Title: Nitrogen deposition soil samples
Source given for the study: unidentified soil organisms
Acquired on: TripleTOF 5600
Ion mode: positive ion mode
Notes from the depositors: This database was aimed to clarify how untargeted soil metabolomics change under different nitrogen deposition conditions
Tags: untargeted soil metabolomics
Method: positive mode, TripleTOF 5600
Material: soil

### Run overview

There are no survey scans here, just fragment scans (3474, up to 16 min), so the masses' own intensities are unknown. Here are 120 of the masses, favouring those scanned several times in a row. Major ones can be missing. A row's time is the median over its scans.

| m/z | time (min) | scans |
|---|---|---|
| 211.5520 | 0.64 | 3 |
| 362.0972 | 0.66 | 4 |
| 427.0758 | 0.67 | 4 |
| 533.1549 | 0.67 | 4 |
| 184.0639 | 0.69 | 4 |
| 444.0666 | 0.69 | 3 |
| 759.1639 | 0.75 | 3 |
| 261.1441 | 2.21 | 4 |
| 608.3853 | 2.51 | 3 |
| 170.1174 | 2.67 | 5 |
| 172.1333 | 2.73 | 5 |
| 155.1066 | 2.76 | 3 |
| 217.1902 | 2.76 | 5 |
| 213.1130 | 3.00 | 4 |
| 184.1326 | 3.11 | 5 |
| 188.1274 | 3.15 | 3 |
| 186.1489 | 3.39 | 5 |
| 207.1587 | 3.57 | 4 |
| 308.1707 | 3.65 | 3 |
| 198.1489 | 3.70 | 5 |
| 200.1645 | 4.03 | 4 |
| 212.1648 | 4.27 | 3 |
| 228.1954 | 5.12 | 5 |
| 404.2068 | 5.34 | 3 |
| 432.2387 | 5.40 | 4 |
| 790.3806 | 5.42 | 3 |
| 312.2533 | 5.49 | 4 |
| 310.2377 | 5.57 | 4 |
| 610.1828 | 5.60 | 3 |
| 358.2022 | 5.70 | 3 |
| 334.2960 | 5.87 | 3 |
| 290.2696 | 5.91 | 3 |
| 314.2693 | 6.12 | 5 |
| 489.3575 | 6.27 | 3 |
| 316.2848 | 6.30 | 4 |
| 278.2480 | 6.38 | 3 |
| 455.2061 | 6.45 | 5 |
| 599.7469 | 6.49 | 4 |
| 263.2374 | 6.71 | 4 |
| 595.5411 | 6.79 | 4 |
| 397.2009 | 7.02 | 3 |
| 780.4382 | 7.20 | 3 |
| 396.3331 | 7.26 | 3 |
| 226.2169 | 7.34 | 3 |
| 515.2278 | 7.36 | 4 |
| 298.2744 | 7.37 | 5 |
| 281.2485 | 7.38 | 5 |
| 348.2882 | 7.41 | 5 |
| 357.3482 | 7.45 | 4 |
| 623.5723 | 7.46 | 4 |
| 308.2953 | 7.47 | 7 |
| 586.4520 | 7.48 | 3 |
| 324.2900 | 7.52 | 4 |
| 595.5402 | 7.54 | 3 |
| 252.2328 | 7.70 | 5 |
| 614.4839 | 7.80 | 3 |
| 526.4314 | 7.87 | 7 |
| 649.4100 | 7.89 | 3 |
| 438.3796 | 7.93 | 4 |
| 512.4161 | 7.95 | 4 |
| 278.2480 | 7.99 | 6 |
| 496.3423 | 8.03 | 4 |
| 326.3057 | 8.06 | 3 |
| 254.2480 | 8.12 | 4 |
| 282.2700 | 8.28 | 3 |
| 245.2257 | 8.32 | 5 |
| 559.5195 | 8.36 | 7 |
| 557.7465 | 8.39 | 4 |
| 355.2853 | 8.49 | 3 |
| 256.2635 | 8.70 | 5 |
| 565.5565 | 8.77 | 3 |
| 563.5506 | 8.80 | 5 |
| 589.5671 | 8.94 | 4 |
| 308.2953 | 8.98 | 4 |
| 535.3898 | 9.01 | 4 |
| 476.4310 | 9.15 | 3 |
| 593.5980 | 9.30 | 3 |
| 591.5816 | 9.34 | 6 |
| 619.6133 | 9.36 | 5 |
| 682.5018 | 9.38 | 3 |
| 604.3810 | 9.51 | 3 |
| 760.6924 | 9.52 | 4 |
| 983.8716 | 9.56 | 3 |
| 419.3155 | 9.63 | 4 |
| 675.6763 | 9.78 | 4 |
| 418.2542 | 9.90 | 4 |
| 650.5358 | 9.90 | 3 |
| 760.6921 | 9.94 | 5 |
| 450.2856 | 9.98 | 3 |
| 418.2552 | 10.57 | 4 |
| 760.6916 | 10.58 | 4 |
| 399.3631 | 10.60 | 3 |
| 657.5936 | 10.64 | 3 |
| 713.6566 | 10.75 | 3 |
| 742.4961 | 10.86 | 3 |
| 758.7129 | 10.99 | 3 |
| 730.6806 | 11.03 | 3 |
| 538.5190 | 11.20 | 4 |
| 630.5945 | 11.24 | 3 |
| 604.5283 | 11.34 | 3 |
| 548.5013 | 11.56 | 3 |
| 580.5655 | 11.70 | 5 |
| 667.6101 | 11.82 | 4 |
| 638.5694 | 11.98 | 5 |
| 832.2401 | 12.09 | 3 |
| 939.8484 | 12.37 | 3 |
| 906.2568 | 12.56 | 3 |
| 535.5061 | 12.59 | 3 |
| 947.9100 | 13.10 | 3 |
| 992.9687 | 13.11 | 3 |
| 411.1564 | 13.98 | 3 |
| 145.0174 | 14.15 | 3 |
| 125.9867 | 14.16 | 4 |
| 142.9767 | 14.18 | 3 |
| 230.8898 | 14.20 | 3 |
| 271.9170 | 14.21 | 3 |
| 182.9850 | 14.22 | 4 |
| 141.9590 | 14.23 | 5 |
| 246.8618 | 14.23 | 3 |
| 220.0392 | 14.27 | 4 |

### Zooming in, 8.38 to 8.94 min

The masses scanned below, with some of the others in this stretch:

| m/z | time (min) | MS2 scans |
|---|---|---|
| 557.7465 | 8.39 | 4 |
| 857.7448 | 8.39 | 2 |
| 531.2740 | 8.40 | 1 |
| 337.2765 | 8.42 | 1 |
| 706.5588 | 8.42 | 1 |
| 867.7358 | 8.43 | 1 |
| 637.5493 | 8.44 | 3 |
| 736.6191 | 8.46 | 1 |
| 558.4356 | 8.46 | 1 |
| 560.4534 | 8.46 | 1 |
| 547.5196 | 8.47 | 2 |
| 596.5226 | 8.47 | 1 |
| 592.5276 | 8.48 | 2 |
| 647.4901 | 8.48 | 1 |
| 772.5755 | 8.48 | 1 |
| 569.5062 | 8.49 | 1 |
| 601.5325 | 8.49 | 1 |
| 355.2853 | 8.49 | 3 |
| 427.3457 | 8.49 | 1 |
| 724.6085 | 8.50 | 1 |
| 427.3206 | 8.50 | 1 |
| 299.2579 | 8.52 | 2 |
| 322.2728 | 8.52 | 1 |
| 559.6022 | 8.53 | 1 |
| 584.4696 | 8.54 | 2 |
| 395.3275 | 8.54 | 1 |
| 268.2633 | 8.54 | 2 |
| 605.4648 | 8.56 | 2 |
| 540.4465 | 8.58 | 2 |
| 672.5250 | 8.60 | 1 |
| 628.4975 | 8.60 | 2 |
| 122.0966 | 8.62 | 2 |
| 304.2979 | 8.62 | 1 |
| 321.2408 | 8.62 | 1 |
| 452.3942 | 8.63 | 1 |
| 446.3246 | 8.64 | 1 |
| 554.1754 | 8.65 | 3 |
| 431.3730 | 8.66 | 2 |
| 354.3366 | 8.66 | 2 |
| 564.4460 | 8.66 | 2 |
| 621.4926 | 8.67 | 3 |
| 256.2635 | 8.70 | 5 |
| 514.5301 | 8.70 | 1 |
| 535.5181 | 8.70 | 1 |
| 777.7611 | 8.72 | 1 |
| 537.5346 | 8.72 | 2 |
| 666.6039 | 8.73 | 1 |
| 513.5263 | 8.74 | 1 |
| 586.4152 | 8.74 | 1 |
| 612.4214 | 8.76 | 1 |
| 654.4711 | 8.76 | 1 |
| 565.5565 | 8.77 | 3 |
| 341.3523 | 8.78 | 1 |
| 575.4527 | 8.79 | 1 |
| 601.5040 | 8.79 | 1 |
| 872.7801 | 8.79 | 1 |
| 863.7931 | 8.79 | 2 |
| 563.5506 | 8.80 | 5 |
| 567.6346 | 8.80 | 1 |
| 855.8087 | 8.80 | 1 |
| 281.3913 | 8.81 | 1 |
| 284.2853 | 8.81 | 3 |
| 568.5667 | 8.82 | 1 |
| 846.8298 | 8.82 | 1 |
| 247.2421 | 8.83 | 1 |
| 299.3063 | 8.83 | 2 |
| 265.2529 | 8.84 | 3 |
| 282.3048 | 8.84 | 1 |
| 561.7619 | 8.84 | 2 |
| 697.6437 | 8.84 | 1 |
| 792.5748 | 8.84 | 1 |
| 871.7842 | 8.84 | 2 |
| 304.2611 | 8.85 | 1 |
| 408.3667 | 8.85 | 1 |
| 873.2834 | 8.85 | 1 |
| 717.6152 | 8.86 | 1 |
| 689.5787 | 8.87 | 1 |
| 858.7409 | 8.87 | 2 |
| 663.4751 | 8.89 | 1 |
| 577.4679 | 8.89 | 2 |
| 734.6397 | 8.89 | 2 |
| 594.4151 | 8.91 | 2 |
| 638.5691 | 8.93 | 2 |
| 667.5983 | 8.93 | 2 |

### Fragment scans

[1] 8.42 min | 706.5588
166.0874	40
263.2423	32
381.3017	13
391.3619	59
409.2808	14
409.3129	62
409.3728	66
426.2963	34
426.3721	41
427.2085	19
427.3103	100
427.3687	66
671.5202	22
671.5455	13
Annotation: Precursor loses H2O + NH3 to 671.5202. Fragments with one fitting formula: 166.0874 C9H12NO2+.

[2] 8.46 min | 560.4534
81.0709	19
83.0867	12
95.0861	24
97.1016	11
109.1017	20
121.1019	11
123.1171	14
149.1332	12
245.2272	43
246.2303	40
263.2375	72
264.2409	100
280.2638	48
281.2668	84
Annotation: Fragments with one fitting formula: 149.1332 C11H17+, 123.1171 C9H15+, 121.1019 C9H13+, 109.1017 C8H13+, 97.1016 C7H13+, 95.0861 C7H11+, 83.0867 C6H11+, 81.0709 C6H9+.

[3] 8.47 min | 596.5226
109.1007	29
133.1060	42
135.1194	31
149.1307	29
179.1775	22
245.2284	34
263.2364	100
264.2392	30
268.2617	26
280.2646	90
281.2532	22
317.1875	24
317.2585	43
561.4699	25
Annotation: Ion formula probably C36H70NO5+.
Peaks: 280.2646 C18H34NO+; 268.2617 C17H34NO+; 263.2364 C18H31O+; 109.1007 C8H13+

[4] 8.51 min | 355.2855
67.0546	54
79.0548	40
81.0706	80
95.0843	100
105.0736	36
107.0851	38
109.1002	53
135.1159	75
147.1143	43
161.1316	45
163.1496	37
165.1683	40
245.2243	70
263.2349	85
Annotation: Level 3: C21H38O4 | [M+H]+ | MG 18:2 or isomer. Class: monoacylglycerol.
Peaks: 263.2349 C18H31O+; 161.1316 C12H17+; 135.1159 C10H15+; 109.1002 C8H13+; 107.0851 C8H11+; 95.0843 C7H11+; 81.0706 C6H9+; 79.0548 C6H7+

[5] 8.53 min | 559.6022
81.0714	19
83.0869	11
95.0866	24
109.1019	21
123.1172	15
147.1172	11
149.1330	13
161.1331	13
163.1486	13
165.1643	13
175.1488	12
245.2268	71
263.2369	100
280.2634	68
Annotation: Fragments with one fitting formula: 165.1643 C12H21+, 163.1486 C12H19+, 161.1331 C12H17+, 149.1330 C11H17+, 147.1172 C11H15+, 123.1172 C9H15+, 109.1019 C8H13+, 95.0866 C7H11+.

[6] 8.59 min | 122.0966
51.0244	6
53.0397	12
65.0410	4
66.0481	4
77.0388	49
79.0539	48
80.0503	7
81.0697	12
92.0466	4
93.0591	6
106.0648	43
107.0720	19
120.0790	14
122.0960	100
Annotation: C8H12N+; most likely C8H11N as [M+H]+. No structure assigned. Class: Pyridines and derivatives.
Candidates for C8H11N [M+H]+, with the chance of each: 2,4,6-Trimethylpyridine, Cc1cc(C)nc(C)c1: 0.28; 2,3,6-trimethylpyridine, Cc1ccc(C)c(C)n1: 0.06; 2,3,5-Trimethylpyridine, Cc1cnc(C)c(C)c1: 0.04; other: 0.62
Peaks: 122.0960 C8H12N+ precursor; 107.0720 C7H9N+•; 106.0648 C7H8N+; 81.0697 C6H9+; 80.0503 C5H6N+; 79.0539 C6H7+; 77.0388 C6H5+; 53.0397 C4H5+

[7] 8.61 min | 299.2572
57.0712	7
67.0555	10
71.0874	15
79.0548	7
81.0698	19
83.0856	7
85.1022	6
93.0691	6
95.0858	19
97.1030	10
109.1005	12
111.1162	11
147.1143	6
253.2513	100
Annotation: Ion formula C18H35O3+; adduct and structure open.
Peaks: 253.2513 C17H33O+; 111.1162 C8H15+; 109.1005 C8H13+; 95.0858 C7H11+; 93.0691 C7H9+; 85.1022 C6H13+; 83.0856 C6H11+; 81.0698 C6H9+; 79.0548 C6H7+; 67.0555 C5H7+

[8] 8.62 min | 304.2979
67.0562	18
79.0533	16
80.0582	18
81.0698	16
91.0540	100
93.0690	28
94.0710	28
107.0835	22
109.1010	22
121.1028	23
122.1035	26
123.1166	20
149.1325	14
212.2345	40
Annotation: Likely Benzododecinium, CCCCCCCCCCCC[N+](C)(C)Cc1ccccc1 or a close isomer (C21H38N, [M]+). A better scan would help confirm this.
Peaks: 149.1325 C11H17+; 123.1166 C9H15+; 109.1010 C8H13+; 93.0690 C7H9+; 91.0540 C7H7+; 81.0698 C6H9+; 79.0533 C6H7+

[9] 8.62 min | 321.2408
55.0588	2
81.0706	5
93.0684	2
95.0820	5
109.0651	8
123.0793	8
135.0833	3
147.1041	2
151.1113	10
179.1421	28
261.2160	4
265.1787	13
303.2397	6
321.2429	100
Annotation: Ion formula C20H33O3+; adduct and structure open.
Peaks: 321.2429 C20H33O3+ precursor; 265.1787 C16H25O3+; 179.1421 C12H19O+; 151.1113 C10H15O+; 123.0793 C8H11O+; 109.0651 C7H9O+; 81.0706 C6H9+

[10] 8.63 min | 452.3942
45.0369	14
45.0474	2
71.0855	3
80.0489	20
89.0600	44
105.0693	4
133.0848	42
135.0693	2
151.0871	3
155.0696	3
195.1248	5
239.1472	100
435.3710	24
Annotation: Ion formula C24H54NO6+; adduct and structure open. Class: Organooxygen compounds.
Peaks: 435.3710 C24H51O6+; 239.1472 C10H23O6+; 105.0693 C8H9+

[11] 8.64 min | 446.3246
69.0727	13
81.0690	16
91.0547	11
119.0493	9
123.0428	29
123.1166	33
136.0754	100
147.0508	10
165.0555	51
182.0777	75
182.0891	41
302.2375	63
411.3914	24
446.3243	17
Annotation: Fragments with one fitting formula: 123.1166 C9H15+, 91.0547 C7H7+.

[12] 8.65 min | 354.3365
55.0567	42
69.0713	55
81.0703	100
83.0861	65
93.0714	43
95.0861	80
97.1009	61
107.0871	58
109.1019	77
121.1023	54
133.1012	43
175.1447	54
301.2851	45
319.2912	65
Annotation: Ion formula C22H44NO2+; adduct and structure open.
Peaks: 133.1012 C10H13+; 121.1023 C9H13+; 109.1019 C8H13+; 97.1009 C7H13+; 95.0861 C7H11+; 83.0861 C6H11+; 81.0703 C6H9+

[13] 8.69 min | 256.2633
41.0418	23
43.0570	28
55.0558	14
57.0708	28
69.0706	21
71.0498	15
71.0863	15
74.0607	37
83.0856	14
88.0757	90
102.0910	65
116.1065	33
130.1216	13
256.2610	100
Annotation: Palmitamide, C16H33NO, [M+H]+, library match (level 2). SMILES C(CCCCCCCCCCCCC)CC(N)=O Shorthand FA 16:0 amide. Chain isomers are possible. Class: Fatty Acyls.
Peaks: 256.2610 C16H34NO+ precursor; 130.1216 C7H16NO+; 116.1065 C6H14NO+; 102.0910 C5H12NO+; 88.0757 C4H10NO+; 83.0856 C6H11+; 74.0607 C3H8NO+; 71.0863 C5H11+; 71.0498 C4H7O+; 69.0706 C5H9+; 57.0708 C4H9+

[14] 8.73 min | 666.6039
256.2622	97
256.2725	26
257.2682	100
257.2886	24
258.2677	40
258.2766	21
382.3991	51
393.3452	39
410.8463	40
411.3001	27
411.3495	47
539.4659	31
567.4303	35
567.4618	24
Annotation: Ion formula probably C41H80NO5+.

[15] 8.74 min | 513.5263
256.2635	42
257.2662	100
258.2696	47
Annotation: Ion formula probably C32H67N2O2+. What was isolated is the M+2 isotope of that ion.

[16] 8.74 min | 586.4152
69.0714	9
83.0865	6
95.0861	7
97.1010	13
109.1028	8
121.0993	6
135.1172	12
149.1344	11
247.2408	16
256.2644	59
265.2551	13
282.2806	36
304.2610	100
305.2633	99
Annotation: Ion formula probably C28H60NO11+. The call may need more than this one scan.
Peaks: 282.2806 C18H36NO+; 256.2644 C16H34NO+; 247.2408 C18H31+; 135.1172 C10H15+; 97.1010 C7H13+; 95.0861 C7H11+; 83.0865 C6H11+

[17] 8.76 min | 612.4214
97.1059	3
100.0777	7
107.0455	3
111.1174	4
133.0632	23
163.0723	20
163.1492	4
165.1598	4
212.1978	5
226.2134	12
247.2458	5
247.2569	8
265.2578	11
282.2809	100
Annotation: Formula candidates: C32H58N3O8+ 0.08.

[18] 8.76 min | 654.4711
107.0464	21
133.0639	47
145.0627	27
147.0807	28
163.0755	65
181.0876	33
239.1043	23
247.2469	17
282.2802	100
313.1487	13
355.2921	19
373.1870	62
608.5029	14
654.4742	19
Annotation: Unknown.

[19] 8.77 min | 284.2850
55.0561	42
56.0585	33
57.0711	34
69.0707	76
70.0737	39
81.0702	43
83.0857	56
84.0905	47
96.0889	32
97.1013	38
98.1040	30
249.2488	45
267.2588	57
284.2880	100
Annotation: Precursor loses NH3 to 267.2588, H2O + NH3 to 249.2488. Fragments with one fitting formula: 83.0857 C6H11+, 81.0702 C6H9+, 69.0707 C5H9+, 57.0711 C4H9+.

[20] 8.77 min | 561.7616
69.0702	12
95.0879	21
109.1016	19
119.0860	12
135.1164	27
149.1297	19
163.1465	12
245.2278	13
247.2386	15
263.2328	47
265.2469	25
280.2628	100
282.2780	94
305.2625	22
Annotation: Fragments with one fitting formula: 119.0860 C9H11+, 109.1016 C8H13+, 69.0702 C5H9+.

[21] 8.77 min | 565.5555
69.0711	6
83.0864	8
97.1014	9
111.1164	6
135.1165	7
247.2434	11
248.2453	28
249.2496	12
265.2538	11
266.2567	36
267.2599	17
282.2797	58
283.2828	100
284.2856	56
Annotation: The ion at 283.2828 would be the monomer if this is a proton-bound dimer. Fragments with one fitting formula: 135.1165 C10H15+, 111.1164 C8H15+, 97.1014 C7H13+, 83.0864 C6H11+, 69.0711 C5H9+.

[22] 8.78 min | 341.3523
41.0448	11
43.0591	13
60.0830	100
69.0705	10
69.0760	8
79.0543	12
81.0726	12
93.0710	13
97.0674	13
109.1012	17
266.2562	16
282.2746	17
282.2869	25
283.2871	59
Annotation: Ion formula C21H45N2O+; adduct and structure open. A better scan would help confirm this. Much of the strong signal is not assigned to this ion.

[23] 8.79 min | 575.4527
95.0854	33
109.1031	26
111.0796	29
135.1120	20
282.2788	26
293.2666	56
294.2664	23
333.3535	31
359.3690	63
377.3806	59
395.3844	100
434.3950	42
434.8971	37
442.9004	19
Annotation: C32H63O8+; most likely C32H62O8 as [M+H]+. No structure assigned. Much of the strong signal is not assigned to this ion.

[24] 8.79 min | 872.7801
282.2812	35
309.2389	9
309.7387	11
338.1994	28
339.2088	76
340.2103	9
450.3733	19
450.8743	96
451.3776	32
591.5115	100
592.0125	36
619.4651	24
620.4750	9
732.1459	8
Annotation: Ion formula probably C56H103O6+. What was isolated is the M+1 isotope of that ion.

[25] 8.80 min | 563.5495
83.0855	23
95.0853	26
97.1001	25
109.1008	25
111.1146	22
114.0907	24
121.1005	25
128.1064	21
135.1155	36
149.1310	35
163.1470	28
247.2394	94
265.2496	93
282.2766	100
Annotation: Ion formula C36H71N2O2+; adduct and structure open. Class: Fatty Acyls.
Peaks: 247.2394 C13H31N2O2+; 163.1470 C12H19+; 128.1064 C7H14NO+; 121.1005 C9H13+; 114.0907 C6H12NO+; 109.1008 C8H13+; 97.1001 C7H13+; 95.0853 C7H11+; 83.0855 C6H11+

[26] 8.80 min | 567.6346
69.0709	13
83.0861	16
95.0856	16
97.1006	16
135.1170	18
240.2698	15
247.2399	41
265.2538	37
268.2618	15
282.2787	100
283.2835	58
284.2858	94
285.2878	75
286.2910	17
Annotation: Fragments with one fitting formula: 135.1170 C10H15+, 97.1006 C7H13+, 95.0856 C7H11+, 83.0861 C6H11+, 69.0709 C5H9+.

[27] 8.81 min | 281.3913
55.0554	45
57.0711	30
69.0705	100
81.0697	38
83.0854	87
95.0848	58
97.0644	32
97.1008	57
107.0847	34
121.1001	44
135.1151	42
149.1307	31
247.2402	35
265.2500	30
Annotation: Fragments with one fitting formula: 81.0697 C6H9+, 69.0705 C5H9+, 57.0711 C4H9+, 55.0554 C4H7+.

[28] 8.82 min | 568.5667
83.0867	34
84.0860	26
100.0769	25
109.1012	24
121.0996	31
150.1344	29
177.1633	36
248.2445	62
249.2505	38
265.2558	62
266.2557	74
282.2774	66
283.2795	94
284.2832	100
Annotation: Fragments with one fitting formula: 109.1012 C8H13+, 100.0769 C5H10NO+, 83.0867 C6H11+.

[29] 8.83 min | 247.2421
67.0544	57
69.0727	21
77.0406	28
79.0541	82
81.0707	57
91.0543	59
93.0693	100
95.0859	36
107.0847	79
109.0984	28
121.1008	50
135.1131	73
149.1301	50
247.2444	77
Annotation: Formula candidates: C18H31+ 0.77. Assuming C18H31+: assigned ions: 121.1008 C9H13+, 107.0847 C8H11+, 95.0859 C7H11+, 93.0693 C7H9+, 91.0543 C7H7+, 81.0707 C6H9+, 79.0541 C6H7+, 67.0544 C5H7+.

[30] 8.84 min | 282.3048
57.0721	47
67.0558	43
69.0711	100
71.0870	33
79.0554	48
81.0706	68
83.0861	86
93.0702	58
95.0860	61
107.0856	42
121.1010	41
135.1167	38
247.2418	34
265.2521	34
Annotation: Fragments with one fitting formula: 81.0706 C6H9+, 79.0554 C6H7+, 69.0711 C5H9+.

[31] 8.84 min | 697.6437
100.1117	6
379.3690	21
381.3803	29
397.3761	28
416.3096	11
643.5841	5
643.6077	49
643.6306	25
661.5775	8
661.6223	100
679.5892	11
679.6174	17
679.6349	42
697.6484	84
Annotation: C42H85N2O5+; most likely C42H84N2O5 as [M+H]+. No structure assigned. A better scan would help confirm this.
Peaks: 697.6484 C42H85N2O5+ precursor; 679.6349 C42H83N2O4+; 661.6223 C42H81N2O3+; 643.6306 C39H83N2O4+; 397.3761 C24H49N2O2+; 379.3690 C24H47N2O+; 100.1117 C6H14N+

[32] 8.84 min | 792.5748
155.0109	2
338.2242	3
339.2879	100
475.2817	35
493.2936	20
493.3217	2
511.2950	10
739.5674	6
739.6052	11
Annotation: Ion formula probably C42H83NO10P+.
Peaks: 493.2936 C24H46O8P+; 475.2817 C24H44O7P+; 339.2879 C21H39O3+

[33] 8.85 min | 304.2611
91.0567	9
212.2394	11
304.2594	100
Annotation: Ion formula C18H35NNaO+; adduct and structure open. This ion alone may not settle the call.

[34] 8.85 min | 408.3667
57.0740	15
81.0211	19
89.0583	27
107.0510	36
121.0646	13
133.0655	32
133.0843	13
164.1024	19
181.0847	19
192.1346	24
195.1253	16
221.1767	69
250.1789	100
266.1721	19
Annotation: Ion formula probably C22H50NO5+. A better scan would help confirm this.

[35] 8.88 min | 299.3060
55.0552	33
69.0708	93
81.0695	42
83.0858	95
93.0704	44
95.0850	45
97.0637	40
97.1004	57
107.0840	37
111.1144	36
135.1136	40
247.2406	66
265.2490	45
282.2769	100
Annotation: C18H39N2O+; most likely C18H38N2O as [M+H]+. No structure assigned. Class: Fatty Acyls.
Peaks: 97.1004 C7H13+; 97.0637 C6H9O+; 95.0850 C7H11+; 93.0704 C7H9+; 83.0858 C6H11+; 81.0695 C6H9+; 69.0708 C5H9+; 55.0552 C4H7+

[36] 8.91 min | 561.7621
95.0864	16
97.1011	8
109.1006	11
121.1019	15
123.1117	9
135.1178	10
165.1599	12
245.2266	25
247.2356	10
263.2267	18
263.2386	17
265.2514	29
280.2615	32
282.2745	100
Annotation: Fragments with one fitting formula: 135.1178 C10H15+, 121.1019 C9H13+, 97.1011 C7H13+, 95.0864 C7H11+.

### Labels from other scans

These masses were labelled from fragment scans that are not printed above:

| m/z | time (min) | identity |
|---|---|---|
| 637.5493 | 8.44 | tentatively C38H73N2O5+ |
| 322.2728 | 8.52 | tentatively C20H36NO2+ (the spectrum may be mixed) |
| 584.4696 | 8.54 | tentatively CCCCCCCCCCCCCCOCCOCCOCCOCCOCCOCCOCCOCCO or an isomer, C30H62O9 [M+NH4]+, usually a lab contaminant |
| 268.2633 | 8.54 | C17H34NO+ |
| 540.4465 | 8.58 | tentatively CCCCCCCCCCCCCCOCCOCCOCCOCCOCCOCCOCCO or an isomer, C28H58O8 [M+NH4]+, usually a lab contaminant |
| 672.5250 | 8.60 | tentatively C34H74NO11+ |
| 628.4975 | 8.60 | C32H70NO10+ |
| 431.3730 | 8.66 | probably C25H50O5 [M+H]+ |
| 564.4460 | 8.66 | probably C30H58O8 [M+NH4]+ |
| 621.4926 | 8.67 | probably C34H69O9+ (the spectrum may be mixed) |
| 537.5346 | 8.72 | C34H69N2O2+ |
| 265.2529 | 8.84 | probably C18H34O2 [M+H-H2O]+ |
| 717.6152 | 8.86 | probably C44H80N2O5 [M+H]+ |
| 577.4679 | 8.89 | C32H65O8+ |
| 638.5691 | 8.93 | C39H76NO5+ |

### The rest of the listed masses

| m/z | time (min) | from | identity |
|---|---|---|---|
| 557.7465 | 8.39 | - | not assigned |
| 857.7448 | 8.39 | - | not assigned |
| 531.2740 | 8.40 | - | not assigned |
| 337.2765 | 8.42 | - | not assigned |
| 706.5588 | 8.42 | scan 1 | not assigned |
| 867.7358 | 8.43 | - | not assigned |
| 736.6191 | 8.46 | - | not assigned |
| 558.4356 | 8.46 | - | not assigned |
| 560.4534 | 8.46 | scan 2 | not assigned |
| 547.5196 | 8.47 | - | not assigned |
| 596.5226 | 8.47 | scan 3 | tentatively C36H70NO5+ |
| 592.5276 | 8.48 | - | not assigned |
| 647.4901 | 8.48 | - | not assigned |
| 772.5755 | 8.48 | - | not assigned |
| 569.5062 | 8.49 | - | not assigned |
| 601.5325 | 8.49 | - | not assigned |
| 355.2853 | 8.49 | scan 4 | tentatively MG 18:2 or an isomer, C21H38O4 [M+H]+ |
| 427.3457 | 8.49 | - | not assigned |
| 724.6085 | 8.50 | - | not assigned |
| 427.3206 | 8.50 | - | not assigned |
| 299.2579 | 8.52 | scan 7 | C18H35O3+ |
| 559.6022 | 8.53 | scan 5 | not assigned |
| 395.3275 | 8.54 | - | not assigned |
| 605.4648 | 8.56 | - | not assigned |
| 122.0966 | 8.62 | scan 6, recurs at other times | probably C8H11N [M+H]+ (perhaps background, or a peak's tail) |
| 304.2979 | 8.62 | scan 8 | likely Benzododecinium or an isomer, C21H38N [M]+, usually a lab contaminant |
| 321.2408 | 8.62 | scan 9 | C20H33O3+ |
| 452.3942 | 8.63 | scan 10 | C24H54NO6+ |
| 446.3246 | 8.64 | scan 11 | not assigned |
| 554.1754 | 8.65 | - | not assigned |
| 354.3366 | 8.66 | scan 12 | C22H44NO2+ |
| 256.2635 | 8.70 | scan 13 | putatively Palmitamide or an isomer, C16H33NO [M+H]+, usually a lab contaminant |
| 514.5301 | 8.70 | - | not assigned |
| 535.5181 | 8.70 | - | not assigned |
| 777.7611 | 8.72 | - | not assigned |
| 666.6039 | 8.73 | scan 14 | tentatively C41H80NO5+ |
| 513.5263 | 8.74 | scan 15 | perhaps an isotope peak of C32H67N2O2+ |
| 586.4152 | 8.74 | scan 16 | tentatively C28H60NO11+ |
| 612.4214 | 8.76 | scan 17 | not assigned |
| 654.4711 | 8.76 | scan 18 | not assigned |
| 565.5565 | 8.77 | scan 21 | not assigned |
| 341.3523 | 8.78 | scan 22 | probably C21H45N2O+ (the spectrum may be mixed) |
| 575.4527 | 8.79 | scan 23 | probably C32H62O8 [M+H]+ (the spectrum may be mixed) |
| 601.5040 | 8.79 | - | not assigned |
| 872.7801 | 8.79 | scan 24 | perhaps an isotope peak of C56H103O6+ |
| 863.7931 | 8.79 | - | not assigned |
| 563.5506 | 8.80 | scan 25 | C36H71N2O2+ |
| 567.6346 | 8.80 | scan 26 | not assigned |
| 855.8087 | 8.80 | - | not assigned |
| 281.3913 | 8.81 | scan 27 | not assigned |
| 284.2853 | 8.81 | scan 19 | not assigned |
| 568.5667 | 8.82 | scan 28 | not assigned |
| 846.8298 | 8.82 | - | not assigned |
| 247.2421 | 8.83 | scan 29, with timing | probably [M+H-2H2O]+ of the molecule that gives 265.2529 (C18H34O2) |
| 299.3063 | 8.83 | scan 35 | probably C18H38N2O [M+H]+ |
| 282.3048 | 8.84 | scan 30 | not assigned |
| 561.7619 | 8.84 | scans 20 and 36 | not assigned |
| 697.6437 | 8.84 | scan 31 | probably C42H84N2O5 [M+H]+ |
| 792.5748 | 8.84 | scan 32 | tentatively C42H83NO10P+ |
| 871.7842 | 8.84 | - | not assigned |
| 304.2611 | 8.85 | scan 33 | probably C18H35NNaO+ |
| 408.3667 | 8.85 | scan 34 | tentatively C22H50NO5+ |
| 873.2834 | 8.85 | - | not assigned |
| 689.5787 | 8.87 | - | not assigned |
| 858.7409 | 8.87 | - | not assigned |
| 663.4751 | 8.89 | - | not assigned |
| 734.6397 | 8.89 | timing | probably [M+NH4]+ of the molecule that gives 717.6152 (C44H80N2O5) |
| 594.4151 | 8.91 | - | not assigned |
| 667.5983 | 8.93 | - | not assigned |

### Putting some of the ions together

- At 8.84 min, 2 masses probably come from one molecule, C18H34O2: 265.2529 [M+H-H2O]+ and 247.2421 [M+H-2H2O]+.
- At 8.86 min, 2 masses probably come from one molecule, C44H80N2O5: 717.6152 [M+H]+ and 734.6397 [M+NH4]+.